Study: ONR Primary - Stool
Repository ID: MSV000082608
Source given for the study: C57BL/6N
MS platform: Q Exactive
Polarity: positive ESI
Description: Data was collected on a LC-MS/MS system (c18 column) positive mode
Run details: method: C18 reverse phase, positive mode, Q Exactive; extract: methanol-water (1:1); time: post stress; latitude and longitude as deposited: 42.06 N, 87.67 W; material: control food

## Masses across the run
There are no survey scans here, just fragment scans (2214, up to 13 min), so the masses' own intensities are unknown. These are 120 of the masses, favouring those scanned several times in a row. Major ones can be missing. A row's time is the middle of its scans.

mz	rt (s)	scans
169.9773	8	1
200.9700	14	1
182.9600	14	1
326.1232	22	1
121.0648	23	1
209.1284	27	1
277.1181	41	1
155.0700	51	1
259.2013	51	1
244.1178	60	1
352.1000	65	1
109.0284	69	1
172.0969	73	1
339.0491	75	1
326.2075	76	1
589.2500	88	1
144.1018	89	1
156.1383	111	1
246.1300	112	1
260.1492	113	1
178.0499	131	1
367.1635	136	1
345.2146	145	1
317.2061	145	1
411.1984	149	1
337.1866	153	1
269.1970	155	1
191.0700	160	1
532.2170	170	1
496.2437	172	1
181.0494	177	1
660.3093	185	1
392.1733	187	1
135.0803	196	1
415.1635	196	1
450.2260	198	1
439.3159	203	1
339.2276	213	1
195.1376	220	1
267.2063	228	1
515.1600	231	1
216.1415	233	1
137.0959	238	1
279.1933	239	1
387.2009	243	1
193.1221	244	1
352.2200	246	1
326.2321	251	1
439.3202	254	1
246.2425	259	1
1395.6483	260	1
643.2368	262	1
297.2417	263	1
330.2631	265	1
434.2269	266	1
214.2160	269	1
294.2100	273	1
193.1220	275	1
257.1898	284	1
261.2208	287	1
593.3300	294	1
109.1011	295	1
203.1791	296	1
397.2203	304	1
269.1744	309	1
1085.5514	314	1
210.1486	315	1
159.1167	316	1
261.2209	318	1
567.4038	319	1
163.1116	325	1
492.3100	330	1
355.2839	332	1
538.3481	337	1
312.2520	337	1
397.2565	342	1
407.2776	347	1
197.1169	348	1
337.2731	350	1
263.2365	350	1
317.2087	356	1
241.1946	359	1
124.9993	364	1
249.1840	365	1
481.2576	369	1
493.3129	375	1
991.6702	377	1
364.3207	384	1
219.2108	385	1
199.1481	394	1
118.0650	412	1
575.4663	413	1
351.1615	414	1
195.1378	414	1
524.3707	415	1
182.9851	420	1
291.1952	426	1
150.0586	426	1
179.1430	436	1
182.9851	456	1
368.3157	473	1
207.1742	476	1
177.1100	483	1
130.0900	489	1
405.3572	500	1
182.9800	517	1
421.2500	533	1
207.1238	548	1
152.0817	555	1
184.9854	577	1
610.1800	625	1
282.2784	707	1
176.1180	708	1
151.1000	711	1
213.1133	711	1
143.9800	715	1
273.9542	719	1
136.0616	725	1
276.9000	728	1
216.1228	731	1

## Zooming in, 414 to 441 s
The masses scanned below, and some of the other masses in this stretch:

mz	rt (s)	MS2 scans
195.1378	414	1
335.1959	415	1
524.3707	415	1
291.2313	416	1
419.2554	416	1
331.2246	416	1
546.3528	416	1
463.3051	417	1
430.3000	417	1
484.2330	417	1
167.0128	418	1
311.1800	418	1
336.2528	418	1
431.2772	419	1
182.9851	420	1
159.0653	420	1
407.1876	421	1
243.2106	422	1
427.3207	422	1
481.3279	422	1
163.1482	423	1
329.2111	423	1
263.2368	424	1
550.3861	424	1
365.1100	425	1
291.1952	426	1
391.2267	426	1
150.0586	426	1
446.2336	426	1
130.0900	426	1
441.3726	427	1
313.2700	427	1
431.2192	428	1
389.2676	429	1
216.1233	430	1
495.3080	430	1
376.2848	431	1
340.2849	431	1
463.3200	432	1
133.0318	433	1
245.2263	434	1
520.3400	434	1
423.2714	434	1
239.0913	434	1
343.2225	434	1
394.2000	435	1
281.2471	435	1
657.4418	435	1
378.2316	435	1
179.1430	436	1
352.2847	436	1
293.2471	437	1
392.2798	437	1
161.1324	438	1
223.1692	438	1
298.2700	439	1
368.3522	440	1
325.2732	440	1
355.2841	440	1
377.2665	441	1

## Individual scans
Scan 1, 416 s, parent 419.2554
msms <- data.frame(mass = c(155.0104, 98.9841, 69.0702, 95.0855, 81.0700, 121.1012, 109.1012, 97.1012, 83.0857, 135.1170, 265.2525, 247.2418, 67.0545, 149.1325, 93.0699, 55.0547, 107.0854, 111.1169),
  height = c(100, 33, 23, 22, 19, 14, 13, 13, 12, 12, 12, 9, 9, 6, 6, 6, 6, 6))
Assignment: [M+H]+ of C21H39O6P; a weak lead is CPA(18:1(9Z)/0:0), CCCCCCCCC=CCCCCCCCC(=O)OCC1COP(=O)(O)O1 or something close to it. (p = 0.50). Class: Glycerophospholipids.
Peak assignments:
  55.0547 C4H7+
  67.0545 C5H7+
  69.0702 C5H9+
  81.0700 C6H9+
  83.0857 C6H11+
  93.0699 C7H9+
  95.0855 C7H11+
  97.1012 C7H13+
  98.9841 H4O4P+
  107.0854 C8H11+
  109.1012 C8H13+
  111.1169 C8H15+
  121.1012 C9H13+
  135.1170 C10H15+
  149.1325 C11H17+
  155.0104 C3H8O5P+
  247.2418 C18H31+
  265.2525 C18H33O+

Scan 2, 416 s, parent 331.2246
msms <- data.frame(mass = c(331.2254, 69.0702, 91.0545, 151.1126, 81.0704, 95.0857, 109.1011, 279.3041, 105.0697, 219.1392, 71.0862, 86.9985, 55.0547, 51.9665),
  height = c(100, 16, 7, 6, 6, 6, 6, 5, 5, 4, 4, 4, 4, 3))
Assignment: Best ion formula, uncertain: C19H32NaO3+. Another ion of the same compound would help confirm this. (p = 0.80).
Peak assignments:
  55.0547 C4H7+
  69.0702 C5H9+
  71.0862 C5H11+
  81.0704 C6H9+
  91.0545 C7H7+
  95.0857 C7H11+
  105.0697 C8H9+
  109.1011 C8H13+
  151.1126 C10H15O+
  331.2254 precursor

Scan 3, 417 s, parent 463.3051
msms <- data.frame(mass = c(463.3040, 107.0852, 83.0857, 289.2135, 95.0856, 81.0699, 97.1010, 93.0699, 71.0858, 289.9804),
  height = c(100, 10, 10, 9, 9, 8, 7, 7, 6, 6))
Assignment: Best ion formula, uncertain: C27H43O6+. (p = 0.77).
Peak assignments:
  71.0858 C5H11+
  81.0699 C6H9+
  83.0857 C6H11+
  93.0699 C7H9+
  95.0856 C7H11+
  97.1010 C7H13+
  107.0852 C8H11+
  463.3040 precursor

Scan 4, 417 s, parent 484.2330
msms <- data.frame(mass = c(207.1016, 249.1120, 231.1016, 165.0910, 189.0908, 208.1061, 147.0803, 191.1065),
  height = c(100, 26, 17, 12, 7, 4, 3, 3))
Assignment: Candidate ion formulas, none certain: C27H34NO7+ 0.87. Assuming C27H34NO7+: fragments: 249.1120 C14H17O4+, 231.1016 C14H15O3+, 207.1016 C12H15O3+, 189.0908 C12H13O2+, 165.0910 C10H13O2+. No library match.

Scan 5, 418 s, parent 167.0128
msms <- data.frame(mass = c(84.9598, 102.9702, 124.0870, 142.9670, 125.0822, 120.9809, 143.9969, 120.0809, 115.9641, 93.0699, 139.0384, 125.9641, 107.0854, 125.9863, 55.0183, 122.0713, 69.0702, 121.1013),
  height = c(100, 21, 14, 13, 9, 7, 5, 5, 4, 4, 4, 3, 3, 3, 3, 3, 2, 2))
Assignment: Reads as calcium adduct ion (CaC5H7N2O2+). (p = 0.86)

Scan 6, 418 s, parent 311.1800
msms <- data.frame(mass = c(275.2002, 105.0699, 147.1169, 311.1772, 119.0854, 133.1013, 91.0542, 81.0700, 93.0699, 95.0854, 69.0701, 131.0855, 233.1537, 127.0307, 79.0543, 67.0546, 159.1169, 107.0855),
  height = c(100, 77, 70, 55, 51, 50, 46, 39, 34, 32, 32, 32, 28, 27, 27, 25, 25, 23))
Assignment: By mass alone: 159.1169 C12H15+, 147.1169 C11H15+, 133.1013 C10H13+, 131.0855 C10H11+, 119.0854 C9H11+, 107.0855 C8H11+, 105.0699 C8H9+, 95.0854 C7H11+, 93.0699 C7H9+, 91.0542 C7H7+, 81.0700 C6H9+, 79.0543 C6H7+, 69.0701 C5H9+, 67.0546 C5H7+. Often a marker: 91.0542 (benzyl or tropylium); isomers are possible. No confident formula. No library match.

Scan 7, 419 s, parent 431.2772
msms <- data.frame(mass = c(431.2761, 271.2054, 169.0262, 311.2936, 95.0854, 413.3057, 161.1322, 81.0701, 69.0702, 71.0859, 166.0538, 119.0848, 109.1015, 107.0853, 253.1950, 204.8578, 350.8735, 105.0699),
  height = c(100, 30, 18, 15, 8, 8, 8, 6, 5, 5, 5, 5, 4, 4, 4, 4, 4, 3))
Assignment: Best ion formula, uncertain: C24H40NaO5+. This scan alone may not settle the call. (p = 0.73).
Peak assignments:
  69.0702 C5H9+
  71.0859 C5H11+
  81.0701 C6H9+
  95.0854 C7H11+
  105.0699 C8H9+
  107.0853 C8H11+
  109.1015 C8H13+
  119.0848 C9H11+
  161.1322 C12H17+
  271.2054 C19H27O+
  311.2936 C20H39O2+
  431.2761 precursor

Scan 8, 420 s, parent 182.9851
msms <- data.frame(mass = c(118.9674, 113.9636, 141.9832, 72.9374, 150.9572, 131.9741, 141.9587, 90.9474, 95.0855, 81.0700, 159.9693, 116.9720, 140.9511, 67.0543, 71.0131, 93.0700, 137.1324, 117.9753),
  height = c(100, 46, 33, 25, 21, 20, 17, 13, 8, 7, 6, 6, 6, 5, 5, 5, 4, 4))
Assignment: Likely inorganic or metal-containing ion. (p = 0.80)

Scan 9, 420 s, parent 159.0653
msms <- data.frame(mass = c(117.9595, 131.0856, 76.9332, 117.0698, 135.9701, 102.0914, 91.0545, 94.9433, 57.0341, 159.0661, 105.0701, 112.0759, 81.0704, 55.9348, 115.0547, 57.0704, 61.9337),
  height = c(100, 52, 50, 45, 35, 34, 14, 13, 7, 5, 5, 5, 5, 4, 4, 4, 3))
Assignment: Likely inorganic or metal-containing ion. This scan alone may not settle the call. (p = 0.78)

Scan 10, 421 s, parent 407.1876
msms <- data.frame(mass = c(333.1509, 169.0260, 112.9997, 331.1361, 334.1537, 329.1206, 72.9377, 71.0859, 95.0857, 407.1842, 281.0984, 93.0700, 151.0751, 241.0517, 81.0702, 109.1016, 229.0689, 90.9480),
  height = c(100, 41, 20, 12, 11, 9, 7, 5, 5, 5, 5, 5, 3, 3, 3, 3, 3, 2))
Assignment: By mass alone: 95.0857 C7H11+, 71.0859 C5H11+. No confident formula. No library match.

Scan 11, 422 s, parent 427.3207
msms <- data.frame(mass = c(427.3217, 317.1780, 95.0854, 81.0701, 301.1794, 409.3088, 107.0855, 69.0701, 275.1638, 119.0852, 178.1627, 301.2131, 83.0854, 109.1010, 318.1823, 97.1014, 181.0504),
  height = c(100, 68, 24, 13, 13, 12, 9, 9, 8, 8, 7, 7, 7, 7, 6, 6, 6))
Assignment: Best ion formula, uncertain: C28H43O3+. (p = 0.89). Class: Prenol lipids. This scan alone may not settle the call.
Peak assignments:
  69.0701 C5H9+
  81.0701 C6H9+
  83.0854 C6H11+
  95.0854 C7H11+
  97.1014 C7H13+
  107.0855 C8H11+
  109.1010 C8H13+
  119.0852 C9H11+
  275.1638 C17H23O3+
  301.1794 C19H25O3+
  409.3088 C28H41O2+
  427.3217 precursor
Ranked candidates for C28H42O3 [M+H]+:
  13'-Hydroxy-gamma-tocotrienol, CC(=CCCC(C)=CCCC(C)=CCCC1(C)CCc2cc(O)c(C)c(C)c2O1)CO (11%)
  not listed (89%)

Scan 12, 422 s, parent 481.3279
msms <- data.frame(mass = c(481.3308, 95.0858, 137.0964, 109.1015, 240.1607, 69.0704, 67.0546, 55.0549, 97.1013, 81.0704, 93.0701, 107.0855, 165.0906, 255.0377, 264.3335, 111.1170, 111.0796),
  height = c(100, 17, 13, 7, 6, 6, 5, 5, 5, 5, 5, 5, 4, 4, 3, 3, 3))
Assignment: Best ion formula, uncertain: C29H46NaO4+. Another ion of the same compound would help confirm this. (p = 0.61).
Peak assignments:
  55.0549 C4H7+
  67.0546 C5H7+
  69.0704 C5H9+
  81.0704 C6H9+
  93.0701 C7H9+
  95.0858 C7H11+
  97.1013 C7H13+
  107.0855 C8H11+
  109.1015 C8H13+
  111.0796 C7H11O+
  111.1170 C8H15+
  137.0964 C9H13O+
  165.0906 C10H13O2+
  481.3308 precursor

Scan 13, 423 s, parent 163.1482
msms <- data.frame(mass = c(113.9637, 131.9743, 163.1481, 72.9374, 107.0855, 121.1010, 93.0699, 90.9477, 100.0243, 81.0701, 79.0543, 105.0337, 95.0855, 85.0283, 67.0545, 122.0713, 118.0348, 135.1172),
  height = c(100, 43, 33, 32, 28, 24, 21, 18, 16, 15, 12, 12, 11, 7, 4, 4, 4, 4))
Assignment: The ion is C12H19+. This scan alone may not settle the call.

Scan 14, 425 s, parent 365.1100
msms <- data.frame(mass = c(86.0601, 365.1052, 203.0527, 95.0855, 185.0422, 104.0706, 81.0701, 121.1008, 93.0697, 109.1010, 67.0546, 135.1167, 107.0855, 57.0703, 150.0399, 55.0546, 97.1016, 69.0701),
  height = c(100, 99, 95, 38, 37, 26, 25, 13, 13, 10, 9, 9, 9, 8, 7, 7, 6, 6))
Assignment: By mass alone: 135.1167 C10H15+, 121.1008 C9H13+, 109.1010 C8H13+, 107.0855 C8H11+, 104.0706 C4H10NO2+, 97.1016 C7H13+, 95.0855 C7H11+, 93.0697 C7H9+, 86.0601 C4H8NO+, 81.0701 C6H9+, 69.0701 C5H9+, 67.0546 C5H7+, 57.0703 C4H9+, 55.0546 C4H7+. Candidate ion formulas, none certain: C16H21N4O2S2+ 0.31. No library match.

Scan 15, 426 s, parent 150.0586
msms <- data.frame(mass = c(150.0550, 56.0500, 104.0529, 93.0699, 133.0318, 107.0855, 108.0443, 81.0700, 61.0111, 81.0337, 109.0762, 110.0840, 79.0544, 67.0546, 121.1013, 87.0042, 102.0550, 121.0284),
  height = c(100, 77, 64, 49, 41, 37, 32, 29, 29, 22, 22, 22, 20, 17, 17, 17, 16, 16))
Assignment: Best structure, with high confidence: Methionine, CSCCC(N)C(=O)O (C5H11NO2S, [M+H]+).

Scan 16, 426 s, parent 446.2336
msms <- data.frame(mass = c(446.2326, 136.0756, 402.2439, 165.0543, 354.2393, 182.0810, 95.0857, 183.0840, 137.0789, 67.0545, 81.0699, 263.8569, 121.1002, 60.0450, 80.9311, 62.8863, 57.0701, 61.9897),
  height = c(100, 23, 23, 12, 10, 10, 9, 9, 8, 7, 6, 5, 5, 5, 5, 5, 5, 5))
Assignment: Best ion formula, uncertain: C23H37NNaO4S+. This scan alone may not settle the call. (p = 0.69).
Peak assignments:
  57.0701 C4H9+
  60.0450 C2H6NO+
  67.0545 C5H7+
  81.0699 C6H9+
  95.0857 C7H11+
  121.1002 C9H13+
  136.0756 C8H10NO+
  165.0543 C9H9O3+
  182.0810 C9H12NO3+
  183.0840 C10H15OS+
  354.2393 C21H33NNaO2+
  402.2439 C22H37NNaO2S+
  446.2326 precursor

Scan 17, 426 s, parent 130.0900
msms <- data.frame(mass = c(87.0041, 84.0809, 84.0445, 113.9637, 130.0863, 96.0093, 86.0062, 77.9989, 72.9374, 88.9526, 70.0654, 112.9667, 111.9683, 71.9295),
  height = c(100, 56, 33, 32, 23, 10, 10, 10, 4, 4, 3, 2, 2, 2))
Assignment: No confident formula. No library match.

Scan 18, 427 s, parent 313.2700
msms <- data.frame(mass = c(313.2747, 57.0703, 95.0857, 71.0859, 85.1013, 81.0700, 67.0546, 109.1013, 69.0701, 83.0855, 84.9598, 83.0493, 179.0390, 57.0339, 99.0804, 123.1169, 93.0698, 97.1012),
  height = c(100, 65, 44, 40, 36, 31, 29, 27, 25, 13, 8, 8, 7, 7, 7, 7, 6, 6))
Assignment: By mass alone: 109.1013 C8H13+, 99.0804 C6H11O+, 97.1012 C7H13+, 95.0857 C7H11+, 93.0698 C7H9+, 85.1013 C6H13+, 83.0855 C6H11+, 83.0493 C5H7O+, 81.0700 C6H9+, 71.0859 C5H11+, 69.0701 C5H9+, 67.0546 C5H7+, 57.0703 C4H9+, 57.0339 C3H5O+. No confident formula. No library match.

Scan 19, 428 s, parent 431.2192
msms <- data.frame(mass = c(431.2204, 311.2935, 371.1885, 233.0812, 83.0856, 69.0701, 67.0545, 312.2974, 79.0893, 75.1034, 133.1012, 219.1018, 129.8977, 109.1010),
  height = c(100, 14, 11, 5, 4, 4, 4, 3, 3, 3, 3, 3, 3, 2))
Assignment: Best ion formula, uncertain: C26H32NaO4+. Another ion of the same compound would help confirm this.

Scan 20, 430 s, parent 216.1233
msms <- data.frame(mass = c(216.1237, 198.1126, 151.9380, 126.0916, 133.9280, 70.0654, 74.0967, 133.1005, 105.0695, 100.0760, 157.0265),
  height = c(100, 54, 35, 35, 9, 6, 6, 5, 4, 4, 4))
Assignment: Likely formula C10H17NO4 ([M+H]+, ion C10H18NO4+). (p = 0.70).
Peak assignments:
  70.0654 C4H8N+
  74.0967 C4H12N+
  100.0760 C5H10NO+
  105.0695 C8H9+
  126.0916 C7H12NO+
  198.1126 C10H16NO3+
  216.1237 precursor

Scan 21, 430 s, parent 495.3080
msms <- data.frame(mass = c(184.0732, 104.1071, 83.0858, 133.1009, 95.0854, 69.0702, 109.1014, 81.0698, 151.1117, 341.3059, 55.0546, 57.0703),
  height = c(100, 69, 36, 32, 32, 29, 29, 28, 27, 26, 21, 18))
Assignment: By mass alone: 151.1117 C10H15O+, 133.1009 C10H13+, 109.1014 C8H13+, 104.1071 C5H14NO+, 95.0854 C7H11+, 83.0858 C6H11+, 81.0698 C6H9+, 69.0702 C5H9+, 57.0703 C4H9+, 55.0546 C4H7+. Often a marker: 104.1071 (choline); isomers are possible. Candidate ion formulas, none certain: C26H43N2O7+ 0.09. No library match.

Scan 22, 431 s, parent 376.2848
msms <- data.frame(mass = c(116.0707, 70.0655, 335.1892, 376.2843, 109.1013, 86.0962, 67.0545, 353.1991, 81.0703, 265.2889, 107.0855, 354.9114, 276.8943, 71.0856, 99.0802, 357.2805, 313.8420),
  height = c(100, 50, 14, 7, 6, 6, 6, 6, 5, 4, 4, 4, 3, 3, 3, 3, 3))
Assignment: A weak lead: FA 18:3 amide of proline, C23H37NO3, [M+H]+. (p = 0.55).
Peak assignments:
  67.0545 C5H7+
  70.0655 C4H8N+
  81.0703 C6H9+
  86.0962 C5H12N+
  107.0855 C8H11+
  109.1013 C8H13+
  116.0707 C5H10NO2+
  376.2843 precursor

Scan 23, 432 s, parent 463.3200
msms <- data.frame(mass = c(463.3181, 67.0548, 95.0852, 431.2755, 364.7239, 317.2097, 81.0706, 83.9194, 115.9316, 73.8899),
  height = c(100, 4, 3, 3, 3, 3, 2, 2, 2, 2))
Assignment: Best ion formula, uncertain: C31H43O3+.

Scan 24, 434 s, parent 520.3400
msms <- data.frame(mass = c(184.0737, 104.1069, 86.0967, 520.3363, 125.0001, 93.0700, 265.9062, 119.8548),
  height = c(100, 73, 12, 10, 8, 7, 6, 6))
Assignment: LPC 18:2, C26H50NO7P, [M+H]+; lysophosphatidylcholine by its class-specific fragments.
Peak assignments:
  86.0967 C5H12N+
  93.0700 C7H9+
  104.1069 C5H14NO+
  125.0001 C2H6O4P+
  184.0737 C5H15NO4P+
  520.3363 precursor

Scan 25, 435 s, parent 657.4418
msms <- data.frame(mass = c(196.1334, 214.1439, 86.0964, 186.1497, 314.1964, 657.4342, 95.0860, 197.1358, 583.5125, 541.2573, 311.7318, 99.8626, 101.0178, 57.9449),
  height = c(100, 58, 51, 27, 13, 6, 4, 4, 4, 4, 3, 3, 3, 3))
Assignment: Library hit: Enniatin B; C33H57N3O9; [M+NH4]+; CC(C)C1OC(=O)C(C(C)C)N(C)C(=O)C(C(C)C)OC(=O)C(C(C)C)N(C)C(=O)C(C(C)C)OC(=O)C(C(C)C)N(C)C1=O. Class: Organic acids and derivatives > Peptidomimetics.
Peak assignments:
  86.0964 C5H12N+
  186.1497 C10H20NO2+
  196.1334 C11H18NO2+
  214.1439 C11H20NO3+
  314.1964 C16H28NO5+

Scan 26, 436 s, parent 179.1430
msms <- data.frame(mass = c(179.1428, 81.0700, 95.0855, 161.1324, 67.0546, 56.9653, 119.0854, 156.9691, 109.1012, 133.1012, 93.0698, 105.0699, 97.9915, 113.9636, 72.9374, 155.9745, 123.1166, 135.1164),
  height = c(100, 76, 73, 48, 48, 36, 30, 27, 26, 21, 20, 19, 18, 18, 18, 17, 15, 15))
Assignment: The ion is C12H19O+. (p = 1.00).
Peak assignments:
  67.0546 C5H7+
  81.0700 C6H9+
  93.0698 C7H9+
  95.0855 C7H11+
  105.0699 C8H9+
  109.1012 C8H13+
  119.0854 C9H11+
  123.1166 C9H15+
  133.1012 C10H13+
  135.1164 C10H15+
  161.1324 C12H17+
  179.1428 precursor

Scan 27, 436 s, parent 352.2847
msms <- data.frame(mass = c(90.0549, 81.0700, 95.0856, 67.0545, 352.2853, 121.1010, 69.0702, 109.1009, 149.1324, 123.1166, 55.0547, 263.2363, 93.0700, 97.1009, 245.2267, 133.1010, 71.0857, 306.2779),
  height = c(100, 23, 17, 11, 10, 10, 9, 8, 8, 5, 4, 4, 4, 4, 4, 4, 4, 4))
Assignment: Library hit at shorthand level: FA 18:2 amide of alanine | C21H37NO3 | [M+H]+. Class: N-acyl amide.
Peak assignments:
  55.0547 C4H7+
  67.0545 C5H7+
  69.0702 C5H9+
  71.0857 C5H11+
  81.0700 C6H9+
  90.0549 C3H8NO2+
  93.0700 C7H9+
  95.0856 C7H11+
  97.1009 C7H13+
  109.1009 C8H13+
  121.1010 C9H13+
  123.1166 C9H15+
  133.1010 C10H13+
  149.1324 C11H17+
  245.2267 C18H29+
  263.2363 C18H31O+
  352.2853 precursor

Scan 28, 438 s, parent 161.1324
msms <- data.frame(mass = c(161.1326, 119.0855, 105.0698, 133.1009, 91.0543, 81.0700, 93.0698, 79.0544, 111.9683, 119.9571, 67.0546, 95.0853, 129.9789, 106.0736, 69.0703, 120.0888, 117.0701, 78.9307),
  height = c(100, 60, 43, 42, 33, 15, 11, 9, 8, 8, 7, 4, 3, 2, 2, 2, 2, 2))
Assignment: The ion is C12H17+. (p = 1.00).
Peak assignments:
  67.0546 C5H7+
  79.0544 C6H7+
  81.0700 C6H9+
  91.0543 C7H7+
  93.0698 C7H9+
  95.0853 C7H11+
  105.0698 C8H9+
  119.0855 C9H11+
  133.1009 C10H13+
  161.1326 precursor

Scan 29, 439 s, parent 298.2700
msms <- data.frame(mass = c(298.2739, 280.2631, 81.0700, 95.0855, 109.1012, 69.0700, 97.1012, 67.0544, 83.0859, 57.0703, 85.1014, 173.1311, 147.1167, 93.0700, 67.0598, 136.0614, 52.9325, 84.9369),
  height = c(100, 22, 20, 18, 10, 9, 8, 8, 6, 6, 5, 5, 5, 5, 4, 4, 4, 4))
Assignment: By mass alone: 97.1012 C7H13+, 95.0855 C7H11+, 93.0700 C7H9+, 85.1014 C6H13+, 83.0859 C6H11+, 81.0700 C6H9+, 69.0700 C5H9+, 67.0544 C5H7+, 57.0703 C4H9+. No confident formula. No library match.

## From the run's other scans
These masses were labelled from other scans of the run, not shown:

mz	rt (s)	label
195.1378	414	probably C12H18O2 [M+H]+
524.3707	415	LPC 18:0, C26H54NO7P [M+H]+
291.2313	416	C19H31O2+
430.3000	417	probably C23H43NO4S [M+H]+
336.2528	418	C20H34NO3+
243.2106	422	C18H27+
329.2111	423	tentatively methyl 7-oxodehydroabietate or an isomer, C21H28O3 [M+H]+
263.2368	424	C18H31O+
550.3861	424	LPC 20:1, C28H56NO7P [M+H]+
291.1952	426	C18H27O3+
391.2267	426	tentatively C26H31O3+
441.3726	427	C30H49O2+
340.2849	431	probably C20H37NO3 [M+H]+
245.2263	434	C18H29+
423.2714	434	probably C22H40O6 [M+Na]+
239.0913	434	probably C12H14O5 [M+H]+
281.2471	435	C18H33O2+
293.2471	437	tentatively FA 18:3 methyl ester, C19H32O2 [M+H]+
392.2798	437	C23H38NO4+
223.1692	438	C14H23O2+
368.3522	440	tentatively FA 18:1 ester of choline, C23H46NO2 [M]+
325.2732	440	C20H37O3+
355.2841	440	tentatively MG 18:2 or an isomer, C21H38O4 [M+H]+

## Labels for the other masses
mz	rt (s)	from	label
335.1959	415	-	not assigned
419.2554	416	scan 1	tentatively CPA(18:1(9Z)/0:0) or an isomer, C21H39O6P [M+H]+
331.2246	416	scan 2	tentatively C19H32NaO3+
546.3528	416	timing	probably [M+Na]+ of the molecule that gives 524.3707 (LPC 18:0)
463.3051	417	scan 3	tentatively C27H43O6+
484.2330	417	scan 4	not assigned
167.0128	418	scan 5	probably a calcium adduct ion
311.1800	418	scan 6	not assigned
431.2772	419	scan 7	tentatively C24H40NaO5+
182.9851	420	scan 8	probably an inorganic or metal-containing ion
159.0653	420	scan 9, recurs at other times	probably an inorganic or metal-containing ion (perhaps background, or a peak's tail)
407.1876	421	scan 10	not assigned
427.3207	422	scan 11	tentatively C28H43O3+
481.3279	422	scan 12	tentatively C29H46NaO4+
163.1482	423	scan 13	probably C12H19+
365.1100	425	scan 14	not assigned
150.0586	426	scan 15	likely Methionine, C5H11NO2S [M+H]+
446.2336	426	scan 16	tentatively C23H37NNaO4S+
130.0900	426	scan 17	not assigned
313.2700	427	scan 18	not assigned
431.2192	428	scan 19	tentatively C26H32NaO4+
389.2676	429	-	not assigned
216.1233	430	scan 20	probably C10H17NO4 [M+H]+
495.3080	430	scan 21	not assigned
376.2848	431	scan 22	tentatively FA 18:3 amide of proline, C23H37NO3 [M+H]+
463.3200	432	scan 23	tentatively C31H43O3+
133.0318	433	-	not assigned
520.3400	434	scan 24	LPC 18:2, C26H50NO7P [M+H]+
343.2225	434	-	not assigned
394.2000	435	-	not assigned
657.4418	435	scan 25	putatively Enniatin B, C33H57N3O9 [M+NH4]+
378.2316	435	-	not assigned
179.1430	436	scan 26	C12H19O+
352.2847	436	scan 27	putatively FA 18:2 amide of alanine, C21H37NO3 [M+H]+
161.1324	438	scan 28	C12H17+
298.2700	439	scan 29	not assigned
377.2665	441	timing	probably [M+Na]+ of the molecule that gives 355.2841 (tentatively MG 18:2 or an isomer)

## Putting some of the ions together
- At 415 s, 2 masses probably come from one molecule, LPC 18:0 (C26H54NO7P): 524.3707 [M+H]+ and 546.3528 [M+Na]+.
- At 440 s, 2 masses probably come from one molecule, tentatively MG 18:2 or an isomer (C21H38O4): 355.2841 [M+H]+ and 377.2665 [M+Na]+.